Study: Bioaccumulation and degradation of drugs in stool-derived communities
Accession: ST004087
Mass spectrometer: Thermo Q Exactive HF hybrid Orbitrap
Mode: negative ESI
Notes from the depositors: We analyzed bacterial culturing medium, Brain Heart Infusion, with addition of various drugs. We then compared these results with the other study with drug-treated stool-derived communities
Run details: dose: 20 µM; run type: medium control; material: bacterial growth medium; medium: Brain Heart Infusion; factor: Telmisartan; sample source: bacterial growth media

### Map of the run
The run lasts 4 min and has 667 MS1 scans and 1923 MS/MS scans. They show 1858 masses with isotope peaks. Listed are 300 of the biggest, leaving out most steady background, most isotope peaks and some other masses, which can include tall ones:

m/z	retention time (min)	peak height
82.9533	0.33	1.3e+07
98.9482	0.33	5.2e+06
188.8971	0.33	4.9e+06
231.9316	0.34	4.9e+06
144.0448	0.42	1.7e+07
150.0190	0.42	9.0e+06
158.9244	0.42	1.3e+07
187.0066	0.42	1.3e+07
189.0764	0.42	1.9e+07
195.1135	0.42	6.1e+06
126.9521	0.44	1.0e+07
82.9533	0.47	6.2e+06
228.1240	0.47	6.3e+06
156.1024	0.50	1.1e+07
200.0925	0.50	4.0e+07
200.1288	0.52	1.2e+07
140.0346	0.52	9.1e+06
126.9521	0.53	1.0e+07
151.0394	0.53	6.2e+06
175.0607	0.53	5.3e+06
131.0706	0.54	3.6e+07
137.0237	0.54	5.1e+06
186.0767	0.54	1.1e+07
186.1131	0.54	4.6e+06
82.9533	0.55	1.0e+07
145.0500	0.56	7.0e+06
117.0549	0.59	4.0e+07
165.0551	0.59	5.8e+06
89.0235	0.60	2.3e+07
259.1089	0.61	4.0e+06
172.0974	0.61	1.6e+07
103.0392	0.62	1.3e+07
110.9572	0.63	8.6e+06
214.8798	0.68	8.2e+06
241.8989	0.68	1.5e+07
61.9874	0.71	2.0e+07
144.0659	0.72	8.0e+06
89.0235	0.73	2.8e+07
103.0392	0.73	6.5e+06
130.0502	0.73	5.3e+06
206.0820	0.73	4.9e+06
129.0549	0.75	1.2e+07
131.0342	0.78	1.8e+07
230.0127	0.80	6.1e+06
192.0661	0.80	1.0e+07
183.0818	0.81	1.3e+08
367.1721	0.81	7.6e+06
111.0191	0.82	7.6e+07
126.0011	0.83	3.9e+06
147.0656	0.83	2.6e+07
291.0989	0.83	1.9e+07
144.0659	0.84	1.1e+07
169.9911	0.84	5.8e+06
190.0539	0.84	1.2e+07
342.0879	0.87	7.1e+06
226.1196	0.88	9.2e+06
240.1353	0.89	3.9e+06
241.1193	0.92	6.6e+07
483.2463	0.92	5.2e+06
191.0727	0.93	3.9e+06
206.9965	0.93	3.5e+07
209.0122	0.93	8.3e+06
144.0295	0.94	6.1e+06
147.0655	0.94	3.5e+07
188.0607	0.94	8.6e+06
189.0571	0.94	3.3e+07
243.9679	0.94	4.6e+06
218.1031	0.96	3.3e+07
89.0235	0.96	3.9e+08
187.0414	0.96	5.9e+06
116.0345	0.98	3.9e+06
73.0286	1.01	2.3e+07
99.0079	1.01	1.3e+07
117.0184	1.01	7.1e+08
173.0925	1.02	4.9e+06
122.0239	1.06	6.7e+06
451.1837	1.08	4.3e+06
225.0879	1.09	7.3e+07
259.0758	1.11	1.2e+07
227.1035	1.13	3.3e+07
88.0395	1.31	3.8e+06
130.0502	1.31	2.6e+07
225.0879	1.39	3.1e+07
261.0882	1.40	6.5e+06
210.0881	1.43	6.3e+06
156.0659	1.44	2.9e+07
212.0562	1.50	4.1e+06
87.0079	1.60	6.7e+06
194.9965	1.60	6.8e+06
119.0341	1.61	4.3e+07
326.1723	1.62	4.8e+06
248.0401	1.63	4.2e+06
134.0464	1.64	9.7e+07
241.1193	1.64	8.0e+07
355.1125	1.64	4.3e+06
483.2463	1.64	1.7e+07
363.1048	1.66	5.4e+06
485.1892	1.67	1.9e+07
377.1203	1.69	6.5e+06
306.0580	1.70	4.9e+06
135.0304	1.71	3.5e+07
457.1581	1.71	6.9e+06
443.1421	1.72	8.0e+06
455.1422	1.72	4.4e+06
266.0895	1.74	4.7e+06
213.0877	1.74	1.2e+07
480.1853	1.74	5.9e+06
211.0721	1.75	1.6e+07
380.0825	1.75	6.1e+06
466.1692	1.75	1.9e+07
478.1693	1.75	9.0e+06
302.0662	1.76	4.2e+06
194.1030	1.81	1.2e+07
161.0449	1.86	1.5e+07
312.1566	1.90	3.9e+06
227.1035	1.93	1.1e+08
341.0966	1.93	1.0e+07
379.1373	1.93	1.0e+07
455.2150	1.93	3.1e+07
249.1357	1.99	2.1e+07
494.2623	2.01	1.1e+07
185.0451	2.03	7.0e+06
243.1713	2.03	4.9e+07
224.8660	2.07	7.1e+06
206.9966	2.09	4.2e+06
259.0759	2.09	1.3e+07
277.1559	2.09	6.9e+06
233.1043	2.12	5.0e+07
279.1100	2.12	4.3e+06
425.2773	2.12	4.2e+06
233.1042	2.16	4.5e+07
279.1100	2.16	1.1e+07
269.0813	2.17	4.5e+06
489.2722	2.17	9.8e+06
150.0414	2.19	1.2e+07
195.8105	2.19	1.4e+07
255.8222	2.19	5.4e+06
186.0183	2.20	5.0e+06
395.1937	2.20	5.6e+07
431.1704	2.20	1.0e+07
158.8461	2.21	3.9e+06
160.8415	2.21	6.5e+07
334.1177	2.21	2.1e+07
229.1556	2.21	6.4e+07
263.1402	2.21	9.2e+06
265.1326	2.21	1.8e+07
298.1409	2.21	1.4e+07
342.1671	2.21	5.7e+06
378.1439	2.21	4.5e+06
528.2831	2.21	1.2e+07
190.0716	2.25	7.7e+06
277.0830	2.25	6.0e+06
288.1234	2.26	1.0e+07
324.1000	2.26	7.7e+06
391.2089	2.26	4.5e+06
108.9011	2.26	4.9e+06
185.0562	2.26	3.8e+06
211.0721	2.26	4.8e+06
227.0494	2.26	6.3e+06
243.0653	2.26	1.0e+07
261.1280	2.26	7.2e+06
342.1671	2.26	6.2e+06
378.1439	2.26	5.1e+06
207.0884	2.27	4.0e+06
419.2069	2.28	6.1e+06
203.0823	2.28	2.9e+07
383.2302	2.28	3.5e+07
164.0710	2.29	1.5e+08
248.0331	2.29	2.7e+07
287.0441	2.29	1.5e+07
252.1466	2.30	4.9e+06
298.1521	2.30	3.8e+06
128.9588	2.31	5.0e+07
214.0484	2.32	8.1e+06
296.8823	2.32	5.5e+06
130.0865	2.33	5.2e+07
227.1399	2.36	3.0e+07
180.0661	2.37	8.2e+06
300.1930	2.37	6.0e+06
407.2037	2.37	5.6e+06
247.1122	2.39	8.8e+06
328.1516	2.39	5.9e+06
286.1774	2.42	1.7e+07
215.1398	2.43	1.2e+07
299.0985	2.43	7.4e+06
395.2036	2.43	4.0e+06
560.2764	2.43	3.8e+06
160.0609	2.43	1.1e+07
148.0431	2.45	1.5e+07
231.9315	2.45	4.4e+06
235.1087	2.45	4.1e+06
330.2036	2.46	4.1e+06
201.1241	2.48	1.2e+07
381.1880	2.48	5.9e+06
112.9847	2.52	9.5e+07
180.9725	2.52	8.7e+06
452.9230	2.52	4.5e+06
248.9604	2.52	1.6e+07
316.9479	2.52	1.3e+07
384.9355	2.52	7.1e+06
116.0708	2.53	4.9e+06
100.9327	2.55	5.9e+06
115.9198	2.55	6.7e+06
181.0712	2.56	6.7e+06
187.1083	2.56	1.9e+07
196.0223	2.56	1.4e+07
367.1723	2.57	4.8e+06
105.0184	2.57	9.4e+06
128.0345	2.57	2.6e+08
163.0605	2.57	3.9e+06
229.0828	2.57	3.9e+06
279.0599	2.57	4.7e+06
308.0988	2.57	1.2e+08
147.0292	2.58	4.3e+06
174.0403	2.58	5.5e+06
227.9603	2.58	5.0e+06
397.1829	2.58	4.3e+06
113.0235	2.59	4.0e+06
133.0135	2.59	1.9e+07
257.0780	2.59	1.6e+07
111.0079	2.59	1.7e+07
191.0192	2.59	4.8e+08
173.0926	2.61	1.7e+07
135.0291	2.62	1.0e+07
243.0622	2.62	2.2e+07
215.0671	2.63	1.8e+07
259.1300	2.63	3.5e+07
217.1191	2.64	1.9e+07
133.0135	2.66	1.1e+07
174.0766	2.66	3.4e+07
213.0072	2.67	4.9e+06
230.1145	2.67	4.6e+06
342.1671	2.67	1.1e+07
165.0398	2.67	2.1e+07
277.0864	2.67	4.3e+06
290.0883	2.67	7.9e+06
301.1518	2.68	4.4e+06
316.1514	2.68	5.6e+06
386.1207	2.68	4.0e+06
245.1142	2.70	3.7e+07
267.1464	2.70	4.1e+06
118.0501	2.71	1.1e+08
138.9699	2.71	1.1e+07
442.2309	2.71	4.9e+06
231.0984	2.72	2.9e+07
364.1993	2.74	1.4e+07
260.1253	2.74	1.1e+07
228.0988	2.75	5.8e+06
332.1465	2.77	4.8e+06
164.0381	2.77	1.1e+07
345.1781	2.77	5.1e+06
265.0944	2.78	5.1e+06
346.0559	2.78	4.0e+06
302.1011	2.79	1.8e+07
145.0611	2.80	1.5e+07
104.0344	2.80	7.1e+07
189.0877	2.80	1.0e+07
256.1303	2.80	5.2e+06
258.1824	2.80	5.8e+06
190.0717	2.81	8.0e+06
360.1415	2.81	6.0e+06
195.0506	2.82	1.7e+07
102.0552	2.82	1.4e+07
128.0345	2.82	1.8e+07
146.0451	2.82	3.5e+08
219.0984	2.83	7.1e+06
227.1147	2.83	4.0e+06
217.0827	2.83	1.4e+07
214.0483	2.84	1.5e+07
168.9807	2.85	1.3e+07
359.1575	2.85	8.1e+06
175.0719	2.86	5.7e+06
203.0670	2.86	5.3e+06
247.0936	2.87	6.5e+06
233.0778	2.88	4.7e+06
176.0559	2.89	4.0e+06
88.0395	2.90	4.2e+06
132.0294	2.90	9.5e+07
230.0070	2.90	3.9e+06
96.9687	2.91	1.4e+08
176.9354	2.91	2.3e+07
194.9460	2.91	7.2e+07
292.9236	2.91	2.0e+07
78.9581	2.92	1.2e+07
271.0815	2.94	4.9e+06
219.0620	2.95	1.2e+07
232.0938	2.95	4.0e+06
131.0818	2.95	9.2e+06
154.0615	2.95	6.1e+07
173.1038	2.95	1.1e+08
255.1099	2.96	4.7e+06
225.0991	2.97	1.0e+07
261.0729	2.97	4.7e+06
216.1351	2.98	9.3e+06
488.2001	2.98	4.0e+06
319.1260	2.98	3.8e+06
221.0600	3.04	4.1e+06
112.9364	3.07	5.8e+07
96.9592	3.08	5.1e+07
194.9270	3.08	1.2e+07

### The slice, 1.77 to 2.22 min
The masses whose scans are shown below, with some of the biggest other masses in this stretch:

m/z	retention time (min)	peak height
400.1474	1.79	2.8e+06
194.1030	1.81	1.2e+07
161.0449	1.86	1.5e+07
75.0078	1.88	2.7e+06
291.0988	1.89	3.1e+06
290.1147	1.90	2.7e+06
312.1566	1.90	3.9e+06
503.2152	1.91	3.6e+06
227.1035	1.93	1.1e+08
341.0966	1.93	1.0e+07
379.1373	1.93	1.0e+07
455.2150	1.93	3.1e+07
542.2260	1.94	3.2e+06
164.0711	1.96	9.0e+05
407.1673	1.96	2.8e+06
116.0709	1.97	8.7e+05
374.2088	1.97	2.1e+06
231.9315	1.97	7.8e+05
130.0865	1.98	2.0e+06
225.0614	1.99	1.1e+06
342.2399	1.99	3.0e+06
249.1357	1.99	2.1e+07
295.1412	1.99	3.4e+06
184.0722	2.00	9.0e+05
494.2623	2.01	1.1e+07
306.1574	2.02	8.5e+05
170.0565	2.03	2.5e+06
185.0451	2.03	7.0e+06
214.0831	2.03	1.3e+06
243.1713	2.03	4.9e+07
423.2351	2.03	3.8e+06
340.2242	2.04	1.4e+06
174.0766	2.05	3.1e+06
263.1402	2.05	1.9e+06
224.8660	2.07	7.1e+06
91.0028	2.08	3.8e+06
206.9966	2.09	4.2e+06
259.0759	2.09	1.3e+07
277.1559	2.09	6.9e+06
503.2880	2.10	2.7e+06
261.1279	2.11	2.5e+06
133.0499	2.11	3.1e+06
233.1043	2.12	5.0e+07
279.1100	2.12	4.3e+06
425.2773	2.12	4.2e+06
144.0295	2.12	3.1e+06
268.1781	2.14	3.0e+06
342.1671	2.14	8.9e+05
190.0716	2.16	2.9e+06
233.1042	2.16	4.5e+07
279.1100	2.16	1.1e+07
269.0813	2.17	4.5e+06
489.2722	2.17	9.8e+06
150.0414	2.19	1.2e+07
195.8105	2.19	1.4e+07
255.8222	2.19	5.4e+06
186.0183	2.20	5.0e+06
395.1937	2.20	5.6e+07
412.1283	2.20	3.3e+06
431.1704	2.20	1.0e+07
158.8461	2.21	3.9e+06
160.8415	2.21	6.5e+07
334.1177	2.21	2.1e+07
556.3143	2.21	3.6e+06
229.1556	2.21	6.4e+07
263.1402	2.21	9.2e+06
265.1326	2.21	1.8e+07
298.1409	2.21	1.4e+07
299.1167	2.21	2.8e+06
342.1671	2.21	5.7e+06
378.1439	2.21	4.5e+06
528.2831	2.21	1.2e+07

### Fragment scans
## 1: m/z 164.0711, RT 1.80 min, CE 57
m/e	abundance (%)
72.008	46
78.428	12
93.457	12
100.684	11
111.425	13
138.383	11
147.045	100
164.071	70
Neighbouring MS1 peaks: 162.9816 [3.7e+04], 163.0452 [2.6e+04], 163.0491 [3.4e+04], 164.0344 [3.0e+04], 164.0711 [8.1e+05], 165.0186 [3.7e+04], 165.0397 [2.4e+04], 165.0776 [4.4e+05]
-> C9H11NO2, seen as [M-H]-; assigned to Phenylalanine, NC(Cc1ccccc1)C(=O)O. Class: Carboxylic acids and derivatives.
Candidates for C9H11NO2 [M-H]-, with the chance of each: Phenylalanine, NC(Cc1ccccc1)C(=O)O, p=97%; something else, p=3%
Fragment ions: 164.071 C9H10NO2- precursor; 147.045 C9H7O2-; 72.008 C2H2NO2-

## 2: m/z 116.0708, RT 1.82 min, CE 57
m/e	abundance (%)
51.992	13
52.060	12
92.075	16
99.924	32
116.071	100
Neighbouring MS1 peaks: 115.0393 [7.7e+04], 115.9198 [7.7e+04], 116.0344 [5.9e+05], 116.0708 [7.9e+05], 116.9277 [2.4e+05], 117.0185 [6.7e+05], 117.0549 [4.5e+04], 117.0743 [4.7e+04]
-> Ion formula probably C5H10NO2-.

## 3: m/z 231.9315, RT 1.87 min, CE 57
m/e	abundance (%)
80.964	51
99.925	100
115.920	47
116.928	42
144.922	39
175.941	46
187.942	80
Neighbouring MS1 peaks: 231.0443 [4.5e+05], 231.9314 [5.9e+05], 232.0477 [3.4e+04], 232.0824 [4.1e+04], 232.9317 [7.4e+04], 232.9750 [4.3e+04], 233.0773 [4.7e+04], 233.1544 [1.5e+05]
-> Reads as inorganic or metal-containing ion.

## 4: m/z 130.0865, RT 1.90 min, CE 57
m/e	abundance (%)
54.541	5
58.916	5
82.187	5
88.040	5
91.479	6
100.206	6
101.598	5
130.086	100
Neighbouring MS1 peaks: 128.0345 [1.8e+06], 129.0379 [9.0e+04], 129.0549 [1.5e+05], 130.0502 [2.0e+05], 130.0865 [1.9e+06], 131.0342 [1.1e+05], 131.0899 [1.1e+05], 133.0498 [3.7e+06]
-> Composition C6H12NO2-; not identified further. A better scan would help confirm this.

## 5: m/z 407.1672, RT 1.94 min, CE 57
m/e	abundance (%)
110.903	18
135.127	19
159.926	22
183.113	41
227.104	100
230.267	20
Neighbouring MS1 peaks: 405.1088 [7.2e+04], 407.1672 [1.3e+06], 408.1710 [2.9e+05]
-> Losses from the precursor: C6H12O6 to 227.104. Tentative formulas, best first: C16H27N2O10-, score 0.10.

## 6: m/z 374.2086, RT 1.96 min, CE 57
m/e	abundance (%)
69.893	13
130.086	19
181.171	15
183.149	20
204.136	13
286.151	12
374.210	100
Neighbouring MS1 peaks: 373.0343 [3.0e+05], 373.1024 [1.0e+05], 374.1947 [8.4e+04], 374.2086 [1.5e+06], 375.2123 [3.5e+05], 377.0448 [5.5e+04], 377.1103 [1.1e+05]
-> Ion formula probably C20H28N3O4-.
Candidates for C20H29N3O4 [M-H]-, with the chance of each: Phe-Pro-Ile, CCC(C)C(NC(=O)C1CCCN1C(=O)C(N)Cc1ccccc1)C(=O)O, p=46%; something else, p=54%
Fragment ions: 374.210 C20H28N3O4- precursor; 183.149 C10H19N2O-; 181.171 C11H21N2-; 130.086 C6H12NO2-

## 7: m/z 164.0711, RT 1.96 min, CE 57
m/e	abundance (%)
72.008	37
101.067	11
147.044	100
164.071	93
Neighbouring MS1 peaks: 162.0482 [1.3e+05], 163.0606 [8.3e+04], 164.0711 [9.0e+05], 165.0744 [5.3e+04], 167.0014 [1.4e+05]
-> C9H10NO2-; most likely C9H11NO2 as [M-H]-. No structure assigned.
Candidates for C9H11NO2 [M-H]-, with the chance of each: Phenylalanine, NC(Cc1ccccc1)C(=O)O, p=30%; something else, p=70%
Fragment ions: 164.071 C9H10NO2- precursor; 147.044 C9H7O2-; 72.008 C2H2NO2-

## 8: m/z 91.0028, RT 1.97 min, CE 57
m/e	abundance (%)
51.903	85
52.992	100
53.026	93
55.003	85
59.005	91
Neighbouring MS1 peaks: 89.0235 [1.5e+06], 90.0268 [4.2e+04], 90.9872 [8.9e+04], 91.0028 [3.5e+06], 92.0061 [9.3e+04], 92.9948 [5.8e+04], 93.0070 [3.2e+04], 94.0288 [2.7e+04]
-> Reads as inorganic or metal-containing ion. A better scan would help confirm this.

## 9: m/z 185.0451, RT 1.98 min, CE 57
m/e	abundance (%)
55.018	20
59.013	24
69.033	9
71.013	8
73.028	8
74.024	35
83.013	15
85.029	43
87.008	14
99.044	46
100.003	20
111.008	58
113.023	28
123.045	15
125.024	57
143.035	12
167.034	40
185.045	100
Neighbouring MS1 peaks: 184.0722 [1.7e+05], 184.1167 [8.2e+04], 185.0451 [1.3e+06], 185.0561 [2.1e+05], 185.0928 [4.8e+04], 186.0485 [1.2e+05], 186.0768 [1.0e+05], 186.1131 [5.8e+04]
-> The ion is best explained as C8H9O5-.
Fragment ions: 185.045 C8H9O5- precursor; 167.034 C8H7O4-; 143.035 C6H7O4-; 125.024 C6H5O3-; 123.045 C7H7O2-; 113.023 C5H5O3-; 111.008 C5H3O3-; 99.044 C5H7O2-; 87.008 C3H3O3-; 85.029 C4H5O2-; 83.013 C4H3O2-; 73.028 C3H5O2-; 71.013 C3H3O2-; 69.033 C4H5O-; 59.013 C2H3O2-; 55.018 C3H3O-

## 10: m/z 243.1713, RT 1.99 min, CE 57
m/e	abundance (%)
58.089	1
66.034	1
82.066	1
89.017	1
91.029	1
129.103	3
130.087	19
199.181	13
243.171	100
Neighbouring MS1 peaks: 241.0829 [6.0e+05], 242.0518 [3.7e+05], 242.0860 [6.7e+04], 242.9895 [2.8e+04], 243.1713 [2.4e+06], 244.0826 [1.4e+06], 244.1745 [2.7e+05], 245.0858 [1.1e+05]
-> C12H23N2O3-; most likely C12H24N2O3 as [M-H]-. No structure assigned. Class: Carboxylic acids and derivatives.
Fragment ions: 243.171 C12H23N2O3- precursor; 199.181 C11H23N2O-; 130.087 C6H12NO2-; 129.103 C6H13N2O-; 91.029 C5H3N2-; 82.066 C5H8N-; 66.034 C4H4N-

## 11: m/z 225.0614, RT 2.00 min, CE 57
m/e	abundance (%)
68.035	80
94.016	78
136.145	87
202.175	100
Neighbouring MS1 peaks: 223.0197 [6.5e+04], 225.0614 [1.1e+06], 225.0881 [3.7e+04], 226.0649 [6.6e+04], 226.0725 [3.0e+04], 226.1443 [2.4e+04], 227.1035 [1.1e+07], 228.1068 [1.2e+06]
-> Ion formula probably C7H13O8-. Some main peaks are unassigned, so the spectrum may be mixed.

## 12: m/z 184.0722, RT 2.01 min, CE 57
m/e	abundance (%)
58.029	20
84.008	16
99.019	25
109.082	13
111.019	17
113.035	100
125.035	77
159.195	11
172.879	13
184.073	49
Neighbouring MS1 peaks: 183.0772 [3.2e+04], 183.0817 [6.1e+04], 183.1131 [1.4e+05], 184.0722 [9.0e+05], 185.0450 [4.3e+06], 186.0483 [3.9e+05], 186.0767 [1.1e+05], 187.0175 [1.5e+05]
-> C7H10N3O3-; most likely C7H11N3O3 as [M-H]-. No structure assigned. Class: Carboxylic acids and derivatives.
Candidates for C7H11N3O3 [M-H]-, with the chance of each: 3-[(2S)-3,6-dioxopiperazin-2-yl]propanamide, NC(=O)CCC1NC(=O)CNC1=O (in silico), p=15%; 2-(5-methyl-3,6-dioxopiperazin-2-yl)acetamide, CC1NC(=O)C(CC(N)=O)NC1=O, p=3%; something else, p=82%
Fragment ions: 184.073 C7H10N3O3- precursor; 125.035 C5H5N2O2-; 113.035 C4H5N2O2-; 111.019 C4H3N2O2-; 99.019 C3H3N2O2-; 84.008 C3H2NO2-; 58.029 C2H4NO-

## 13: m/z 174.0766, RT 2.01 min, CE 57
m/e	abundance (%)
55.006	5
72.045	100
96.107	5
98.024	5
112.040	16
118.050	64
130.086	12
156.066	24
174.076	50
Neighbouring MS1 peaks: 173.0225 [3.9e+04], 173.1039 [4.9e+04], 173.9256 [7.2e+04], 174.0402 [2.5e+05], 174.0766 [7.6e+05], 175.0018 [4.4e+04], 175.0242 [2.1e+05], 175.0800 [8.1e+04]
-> Composition C7H12NO4-; not identified further. Class: Carboxylic acids and derivatives.
Fragment ions: 174.076 C7H12NO4- precursor; 156.066 C7H10NO3-; 130.086 C6H12NO2-; 118.050 C4H8NO3-; 112.040 C5H6NO2-; 98.024 C4H4NO2-; 72.045 C3H6NO-

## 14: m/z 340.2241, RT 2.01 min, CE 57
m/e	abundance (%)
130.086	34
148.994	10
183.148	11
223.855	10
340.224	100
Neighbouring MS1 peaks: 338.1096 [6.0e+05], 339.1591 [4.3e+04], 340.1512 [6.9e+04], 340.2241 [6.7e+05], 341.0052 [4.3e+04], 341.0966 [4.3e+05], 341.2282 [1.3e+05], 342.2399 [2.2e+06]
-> Ion formula probably C17H30N3O4-.
Fragment ions: 340.224 C17H30N3O4- precursor; 183.148 C10H19N2O-; 130.086 C6H12NO2-

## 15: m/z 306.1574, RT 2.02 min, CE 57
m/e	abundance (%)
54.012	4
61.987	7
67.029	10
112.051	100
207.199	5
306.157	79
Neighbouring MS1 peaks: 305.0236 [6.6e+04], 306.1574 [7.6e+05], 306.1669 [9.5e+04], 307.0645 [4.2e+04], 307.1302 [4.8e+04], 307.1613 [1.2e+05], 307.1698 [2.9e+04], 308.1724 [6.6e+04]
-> Unknown.

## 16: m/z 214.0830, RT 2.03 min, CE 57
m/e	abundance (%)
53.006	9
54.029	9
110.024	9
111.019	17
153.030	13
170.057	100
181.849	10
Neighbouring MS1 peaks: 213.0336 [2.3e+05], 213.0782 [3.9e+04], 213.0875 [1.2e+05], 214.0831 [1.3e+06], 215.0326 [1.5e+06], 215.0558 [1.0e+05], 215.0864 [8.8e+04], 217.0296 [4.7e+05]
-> C8H12N3O4-; most likely C8H13N3O4 as [M-H]-. No structure assigned.
Fragment ions: 170.057 C6H8N3O3-; 153.030 C6H5N2O3-; 111.019 C4H3N2O2-; 110.024 C5H4NO2-

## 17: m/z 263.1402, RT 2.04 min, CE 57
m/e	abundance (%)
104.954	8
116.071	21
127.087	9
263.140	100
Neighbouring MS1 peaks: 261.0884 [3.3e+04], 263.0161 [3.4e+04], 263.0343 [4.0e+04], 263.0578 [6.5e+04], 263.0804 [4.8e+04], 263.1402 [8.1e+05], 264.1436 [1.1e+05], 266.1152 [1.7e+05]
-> Ion formula probably C14H19N2O3-. Class: Carboxylic acids and derivatives.
Candidates for C14H20N2O3 [M-H]-, with the chance of each: Phenylalanylvaline, CC(C)C(NC(=O)C(N)Cc1ccccc1)C(=O)O, p=12%; something else, p=88%
Fragment ions: 263.140 C14H19N2O3- precursor; 127.087 C6H11N2O-; 116.071 C5H10NO2-

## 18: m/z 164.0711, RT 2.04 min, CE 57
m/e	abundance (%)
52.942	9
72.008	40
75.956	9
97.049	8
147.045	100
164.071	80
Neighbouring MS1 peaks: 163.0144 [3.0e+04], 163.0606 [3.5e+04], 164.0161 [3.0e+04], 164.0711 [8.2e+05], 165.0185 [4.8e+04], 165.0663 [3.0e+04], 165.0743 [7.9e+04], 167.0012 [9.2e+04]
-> Composition C9H10NO2-; not identified further.
Fragment ions: 164.071 C9H10NO2- precursor; 147.045 C9H7O2-; 72.008 C2H2NO2-

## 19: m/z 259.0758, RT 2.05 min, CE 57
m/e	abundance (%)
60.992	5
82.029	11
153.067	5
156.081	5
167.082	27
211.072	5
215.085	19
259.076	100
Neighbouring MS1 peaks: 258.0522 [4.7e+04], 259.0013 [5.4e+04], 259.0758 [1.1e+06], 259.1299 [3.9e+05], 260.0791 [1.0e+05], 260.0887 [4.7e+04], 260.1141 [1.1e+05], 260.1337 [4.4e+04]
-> Composition C10H15N2O4S-; not identified further. Class: Carboxylic acids and derivatives.
Fragment ions: 259.076 C10H15N2O4S- precursor; 215.085 C9H15N2O2S-; 211.072 C9H11N2O4-; 167.082 C8H11N2O2-; 153.067 C7H9N2O2-; 82.029 C4H4NO-; 60.992 CHO3-

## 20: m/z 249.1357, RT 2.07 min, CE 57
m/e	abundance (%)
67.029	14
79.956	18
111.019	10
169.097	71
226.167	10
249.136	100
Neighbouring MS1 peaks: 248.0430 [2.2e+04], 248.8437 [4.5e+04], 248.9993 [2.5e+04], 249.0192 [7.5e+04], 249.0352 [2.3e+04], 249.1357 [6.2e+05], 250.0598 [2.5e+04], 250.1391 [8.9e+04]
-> C12H17N4O2-; most likely C12H18N4O2 as [M-H]-. No structure assigned. Class: Carboxylic acids and derivatives.
Candidates for C12H18N4O2 [M-H]-, with the chance of each: Cyclo(histidyl-leucyl), CC(C)CC1NC(=O)C(Cc2cnc[nH]2)NC1=O, p=46%; 3-tert-butyl-6-(1H-imidazol-5-ylmethyl)piperazine-2,5-dione, CC(C)(C)C1NC(=O)C(Cc2cnc[nH]2)NC1=O, p=8%; 3-butyl-6-(1H-imidazol-5-ylmethyl)piperazine-2,5-dione, CCCCC1NC(=O)C(Cc2cnc[nH]2)NC1=O, p=4%; something else, p=42%
Fragment ions: 249.136 C12H17N4O2- precursor; 169.097 C8H13N2O2-; 111.019 C4H3N2O2-; 67.029 C3H3N2-

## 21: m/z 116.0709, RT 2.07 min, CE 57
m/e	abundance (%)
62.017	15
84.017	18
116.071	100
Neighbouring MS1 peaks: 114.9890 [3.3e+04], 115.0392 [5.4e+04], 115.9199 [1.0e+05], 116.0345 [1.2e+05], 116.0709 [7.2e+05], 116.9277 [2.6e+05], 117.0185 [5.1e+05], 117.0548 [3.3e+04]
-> Ion formula probably C5H10NO2-. Possibly formed in the source.

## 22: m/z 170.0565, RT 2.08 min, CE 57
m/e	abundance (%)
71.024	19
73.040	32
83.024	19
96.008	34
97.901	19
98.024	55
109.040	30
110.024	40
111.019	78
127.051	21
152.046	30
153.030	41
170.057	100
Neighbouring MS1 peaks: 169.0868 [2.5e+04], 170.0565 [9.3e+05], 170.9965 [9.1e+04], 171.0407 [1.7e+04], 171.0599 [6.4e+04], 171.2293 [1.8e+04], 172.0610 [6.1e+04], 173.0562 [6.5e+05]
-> Elutes with scan 16, whose fragments include this mass, so it may be a piece broken off in the ion source. Going by this scan only: Composition C6H8N3O3-; not identified further. Class: Carboxylic acids and derivatives.
Fragment ions: 170.057 C6H8N3O3- precursor; 153.030 C6H5N2O3-; 152.046 C6H6N3O2-; 127.051 C5H7N2O2-; 111.019 C4H3N2O2-; 110.024 C5H4NO2-; 109.040 C5H5N2O-; 98.024 C4H4NO2-; 96.008 C4H2NO2-; 83.024 C3H3N2O-; 73.040 C2H5N2O-; 71.024 C2H3N2O-

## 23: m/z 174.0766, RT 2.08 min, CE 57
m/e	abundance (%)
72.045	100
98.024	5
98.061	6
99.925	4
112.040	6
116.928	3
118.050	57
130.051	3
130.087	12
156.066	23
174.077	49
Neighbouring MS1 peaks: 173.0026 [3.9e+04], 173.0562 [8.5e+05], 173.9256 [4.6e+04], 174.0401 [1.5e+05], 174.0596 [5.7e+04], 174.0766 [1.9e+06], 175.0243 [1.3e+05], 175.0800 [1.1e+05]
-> Composition C7H12NO4-; not identified further. Class: Carboxylic acids and derivatives.
Fragment ions: 174.077 C7H12NO4- precursor; 156.066 C7H10NO3-; 130.087 C6H12NO2-; 118.050 C4H8NO3-; 112.040 C5H6NO2-; 98.061 C5H8NO-; 98.024 C4H4NO2-; 72.045 C3H6NO-

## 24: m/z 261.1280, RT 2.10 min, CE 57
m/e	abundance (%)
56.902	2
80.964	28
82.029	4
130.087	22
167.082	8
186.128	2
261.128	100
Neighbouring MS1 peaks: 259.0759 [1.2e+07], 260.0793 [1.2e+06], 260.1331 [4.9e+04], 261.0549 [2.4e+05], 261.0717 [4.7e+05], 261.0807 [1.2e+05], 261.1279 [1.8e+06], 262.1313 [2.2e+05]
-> Ion formula probably C11H21N2O3S-.
Candidates for C11H22N2O3S [M-H]-, with the chance of each: methionylisoleucine, CCC(C)C(NC(=O)C(N)CCSC)C(=O)O, p=15%; Met-Leu, CSCCC(N)C(=O)NC(CC(C)C)C(=O)O, p=7%; something else, p=78%
Fragment ions: 261.128 C11H21N2O3S- precursor; 167.082 C8H11N2O2-; 130.087 C6H12NO2-; 82.029 C4H4NO-; 80.964 HO3S-

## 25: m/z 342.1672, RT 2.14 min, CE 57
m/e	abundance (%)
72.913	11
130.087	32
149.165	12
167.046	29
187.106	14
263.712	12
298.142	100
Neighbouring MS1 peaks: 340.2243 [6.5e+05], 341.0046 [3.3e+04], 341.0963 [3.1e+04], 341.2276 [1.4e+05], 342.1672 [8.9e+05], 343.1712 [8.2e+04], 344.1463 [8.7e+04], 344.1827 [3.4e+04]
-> C15H24N3O6-; most likely C15H25N3O6 as [M-H]-. No structure assigned.

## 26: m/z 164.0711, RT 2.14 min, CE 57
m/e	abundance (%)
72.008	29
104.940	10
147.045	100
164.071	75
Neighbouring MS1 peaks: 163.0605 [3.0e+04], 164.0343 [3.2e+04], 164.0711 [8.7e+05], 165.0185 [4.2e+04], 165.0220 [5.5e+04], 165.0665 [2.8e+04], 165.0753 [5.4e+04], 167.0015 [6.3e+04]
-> C9H10NO2-; most likely C9H11NO2 as [M-H]-. No structure assigned.
Candidates for C9H11NO2 [M-H]-, with the chance of each: Phenylalanine, NC(Cc1ccccc1)C(=O)O, p=31%; something else, p=69%
Fragment ions: 164.071 C9H10NO2- precursor; 147.045 C9H7O2-; 72.008 C2H2NO2-

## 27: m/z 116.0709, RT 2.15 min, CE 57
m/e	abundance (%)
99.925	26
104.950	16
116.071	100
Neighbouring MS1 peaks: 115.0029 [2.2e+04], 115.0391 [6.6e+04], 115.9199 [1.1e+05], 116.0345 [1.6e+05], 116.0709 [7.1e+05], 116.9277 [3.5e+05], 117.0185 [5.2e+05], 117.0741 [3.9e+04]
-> Ion formula probably C5H10NO2-.

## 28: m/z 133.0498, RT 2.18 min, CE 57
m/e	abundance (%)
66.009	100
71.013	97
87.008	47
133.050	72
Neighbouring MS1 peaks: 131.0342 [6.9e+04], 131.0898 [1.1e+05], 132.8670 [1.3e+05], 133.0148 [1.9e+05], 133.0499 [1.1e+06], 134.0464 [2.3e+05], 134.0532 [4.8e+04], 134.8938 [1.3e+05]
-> Composition C5H9O4-; not identified further.
Fragment ions: 133.050 C5H9O4- precursor; 87.008 C3H3O3-; 71.013 C3H3O2-

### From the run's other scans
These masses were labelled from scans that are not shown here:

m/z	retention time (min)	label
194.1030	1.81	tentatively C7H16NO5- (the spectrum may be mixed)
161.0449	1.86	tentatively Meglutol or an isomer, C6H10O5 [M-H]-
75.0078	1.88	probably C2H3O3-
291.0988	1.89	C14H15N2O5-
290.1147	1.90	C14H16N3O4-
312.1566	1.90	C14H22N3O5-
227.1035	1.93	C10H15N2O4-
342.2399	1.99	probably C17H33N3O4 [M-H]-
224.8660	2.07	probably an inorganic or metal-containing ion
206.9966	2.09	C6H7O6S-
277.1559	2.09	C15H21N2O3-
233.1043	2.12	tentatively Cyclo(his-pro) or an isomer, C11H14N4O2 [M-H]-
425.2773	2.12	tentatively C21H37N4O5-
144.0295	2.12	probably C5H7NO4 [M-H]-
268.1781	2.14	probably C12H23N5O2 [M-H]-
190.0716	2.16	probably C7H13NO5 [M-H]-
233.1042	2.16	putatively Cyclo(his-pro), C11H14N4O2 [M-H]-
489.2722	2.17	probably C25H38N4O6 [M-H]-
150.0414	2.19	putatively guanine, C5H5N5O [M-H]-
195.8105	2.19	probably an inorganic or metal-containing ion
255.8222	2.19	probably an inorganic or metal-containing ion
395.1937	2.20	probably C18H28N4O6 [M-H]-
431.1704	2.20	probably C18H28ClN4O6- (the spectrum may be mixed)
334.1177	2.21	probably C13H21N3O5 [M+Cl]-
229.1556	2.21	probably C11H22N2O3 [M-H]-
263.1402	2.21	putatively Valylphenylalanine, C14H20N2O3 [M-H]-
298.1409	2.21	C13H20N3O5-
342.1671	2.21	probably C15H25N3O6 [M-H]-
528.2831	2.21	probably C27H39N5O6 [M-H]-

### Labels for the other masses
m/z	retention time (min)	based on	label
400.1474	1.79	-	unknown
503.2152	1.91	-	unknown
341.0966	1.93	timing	probably [M+CF3COO]- of the molecule that gives 227.1035 (C10H16N2O4)
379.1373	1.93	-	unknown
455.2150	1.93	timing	probably [2M-H]- of the molecule that gives 227.1035 (C10H16N2O4)
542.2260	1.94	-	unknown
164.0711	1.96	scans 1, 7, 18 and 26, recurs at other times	Phenylalanine, C9H11NO2 [M-H]- (perhaps background, or a peak's tail)
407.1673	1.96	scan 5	unknown
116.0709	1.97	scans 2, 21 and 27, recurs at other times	tentatively C5H10NO2- (perhaps background, or a peak's tail)
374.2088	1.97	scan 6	tentatively C20H28N3O4-
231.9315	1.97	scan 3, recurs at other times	probably an inorganic or metal-containing ion (perhaps background, or a peak's tail)
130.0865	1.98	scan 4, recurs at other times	probably C6H12NO2- (perhaps background, or a peak's tail)
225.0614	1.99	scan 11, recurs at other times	tentatively C7H13O8- (the spectrum may be mixed) (perhaps background, or a peak's tail)
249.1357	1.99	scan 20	probably C12H18N4O2 [M-H]-
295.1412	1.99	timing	probably [M+HCOO]- of the molecule that gives 249.1357 (C12H18N4O2)
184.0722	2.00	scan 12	probably C7H11N3O3 [M-H]-
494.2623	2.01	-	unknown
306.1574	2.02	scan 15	unknown
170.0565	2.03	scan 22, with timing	C6H8N3O3-, probably an in-source fragment of the molecule that gives 214.0831 (C8H13N3O4)
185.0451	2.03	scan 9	C8H9O5-
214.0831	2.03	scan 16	probably C8H13N3O4 [M-H]-
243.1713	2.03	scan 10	probably C12H24N2O3 [M-H]-
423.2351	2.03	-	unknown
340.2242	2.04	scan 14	tentatively C17H30N3O4-
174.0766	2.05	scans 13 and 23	C7H12NO4-
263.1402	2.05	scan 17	tentatively C14H19N2O3-
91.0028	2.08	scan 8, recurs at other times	probably an inorganic or metal-containing ion (perhaps background, or a peak's tail)
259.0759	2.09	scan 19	C10H15N2O4S-
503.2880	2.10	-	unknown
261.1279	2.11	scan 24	tentatively C11H21N2O3S-
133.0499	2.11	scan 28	C5H9O4-
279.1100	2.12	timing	probably [M+HCOO]- of the molecule that gives 233.1043 (tentatively Cyclo(his-pro) or an isomer)
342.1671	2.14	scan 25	probably C15H25N3O6 [M-H]-
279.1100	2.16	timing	probably [M+HCOO]- of the molecule that gives 233.1042 (putatively Cyclo(his-pro))
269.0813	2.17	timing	probably [M+Cl]- of the molecule that gives 233.1042 (putatively Cyclo(his-pro))
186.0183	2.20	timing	probably [M+Cl]- of the molecule that gives 150.0414 (putatively guanine)
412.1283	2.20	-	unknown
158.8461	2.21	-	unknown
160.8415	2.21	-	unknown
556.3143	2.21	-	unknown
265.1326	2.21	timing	probably [M+Cl]- of the molecule that gives 229.1556 (C11H22N2O3)
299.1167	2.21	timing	probably [M+Cl]- of the molecule that gives 263.1402 (putatively Valylphenylalanine)
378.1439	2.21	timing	probably [M+Cl]- of the molecule that gives 342.1671 (C15H25N3O6)

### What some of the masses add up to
- At 1.93 min, 3 masses probably come from one molecule, C10H16N2O4: 227.1035 [M-H]-, 341.0966 [M+CF3COO]- and 455.2150 [2M-H]-.
- At 1.99 min, 2 masses probably come from one molecule, C12H18N4O2: 249.1357 [M-H]- and 295.1412 [M+HCOO]-.
- At 2.03 min, 2 masses probably come from one molecule, C8H13N3O4: 214.0831 [M-H]- and 170.0565 fragment.
- At 2.12 min, 2 masses probably come from one molecule, tentatively Cyclo(his-pro) or an isomer (C11H14N4O2): 233.1043 [M-H]- and 279.1100 [M+HCOO]-.
- At 2.16 min, 3 masses probably come from one molecule, putatively Cyclo(his-pro) (C11H14N4O2): 233.1042 [M-H]-, 279.1100 [M+HCOO]- and 269.0813 [M+Cl]-.
- At 2.19 min, 2 masses probably come from one molecule, putatively guanine (C5H5N5O): 150.0414 [M-H]- and 186.0183 [M+Cl]-.
- At 2.21 min, 2 masses probably come from one molecule, putatively Valylphenylalanine (C14H20N2O3): 263.1402 [M-H]- and 299.1167 [M+Cl]-.
- At 2.21 min, 2 masses probably come from one molecule, C11H22N2O3: 229.1556 [M-H]- and 265.1326 [M+Cl]-.
- At 2.21 min, 2 masses probably come from one molecule, C15H25N3O6: 342.1671 [M-H]- and 378.1439 [M+Cl]-.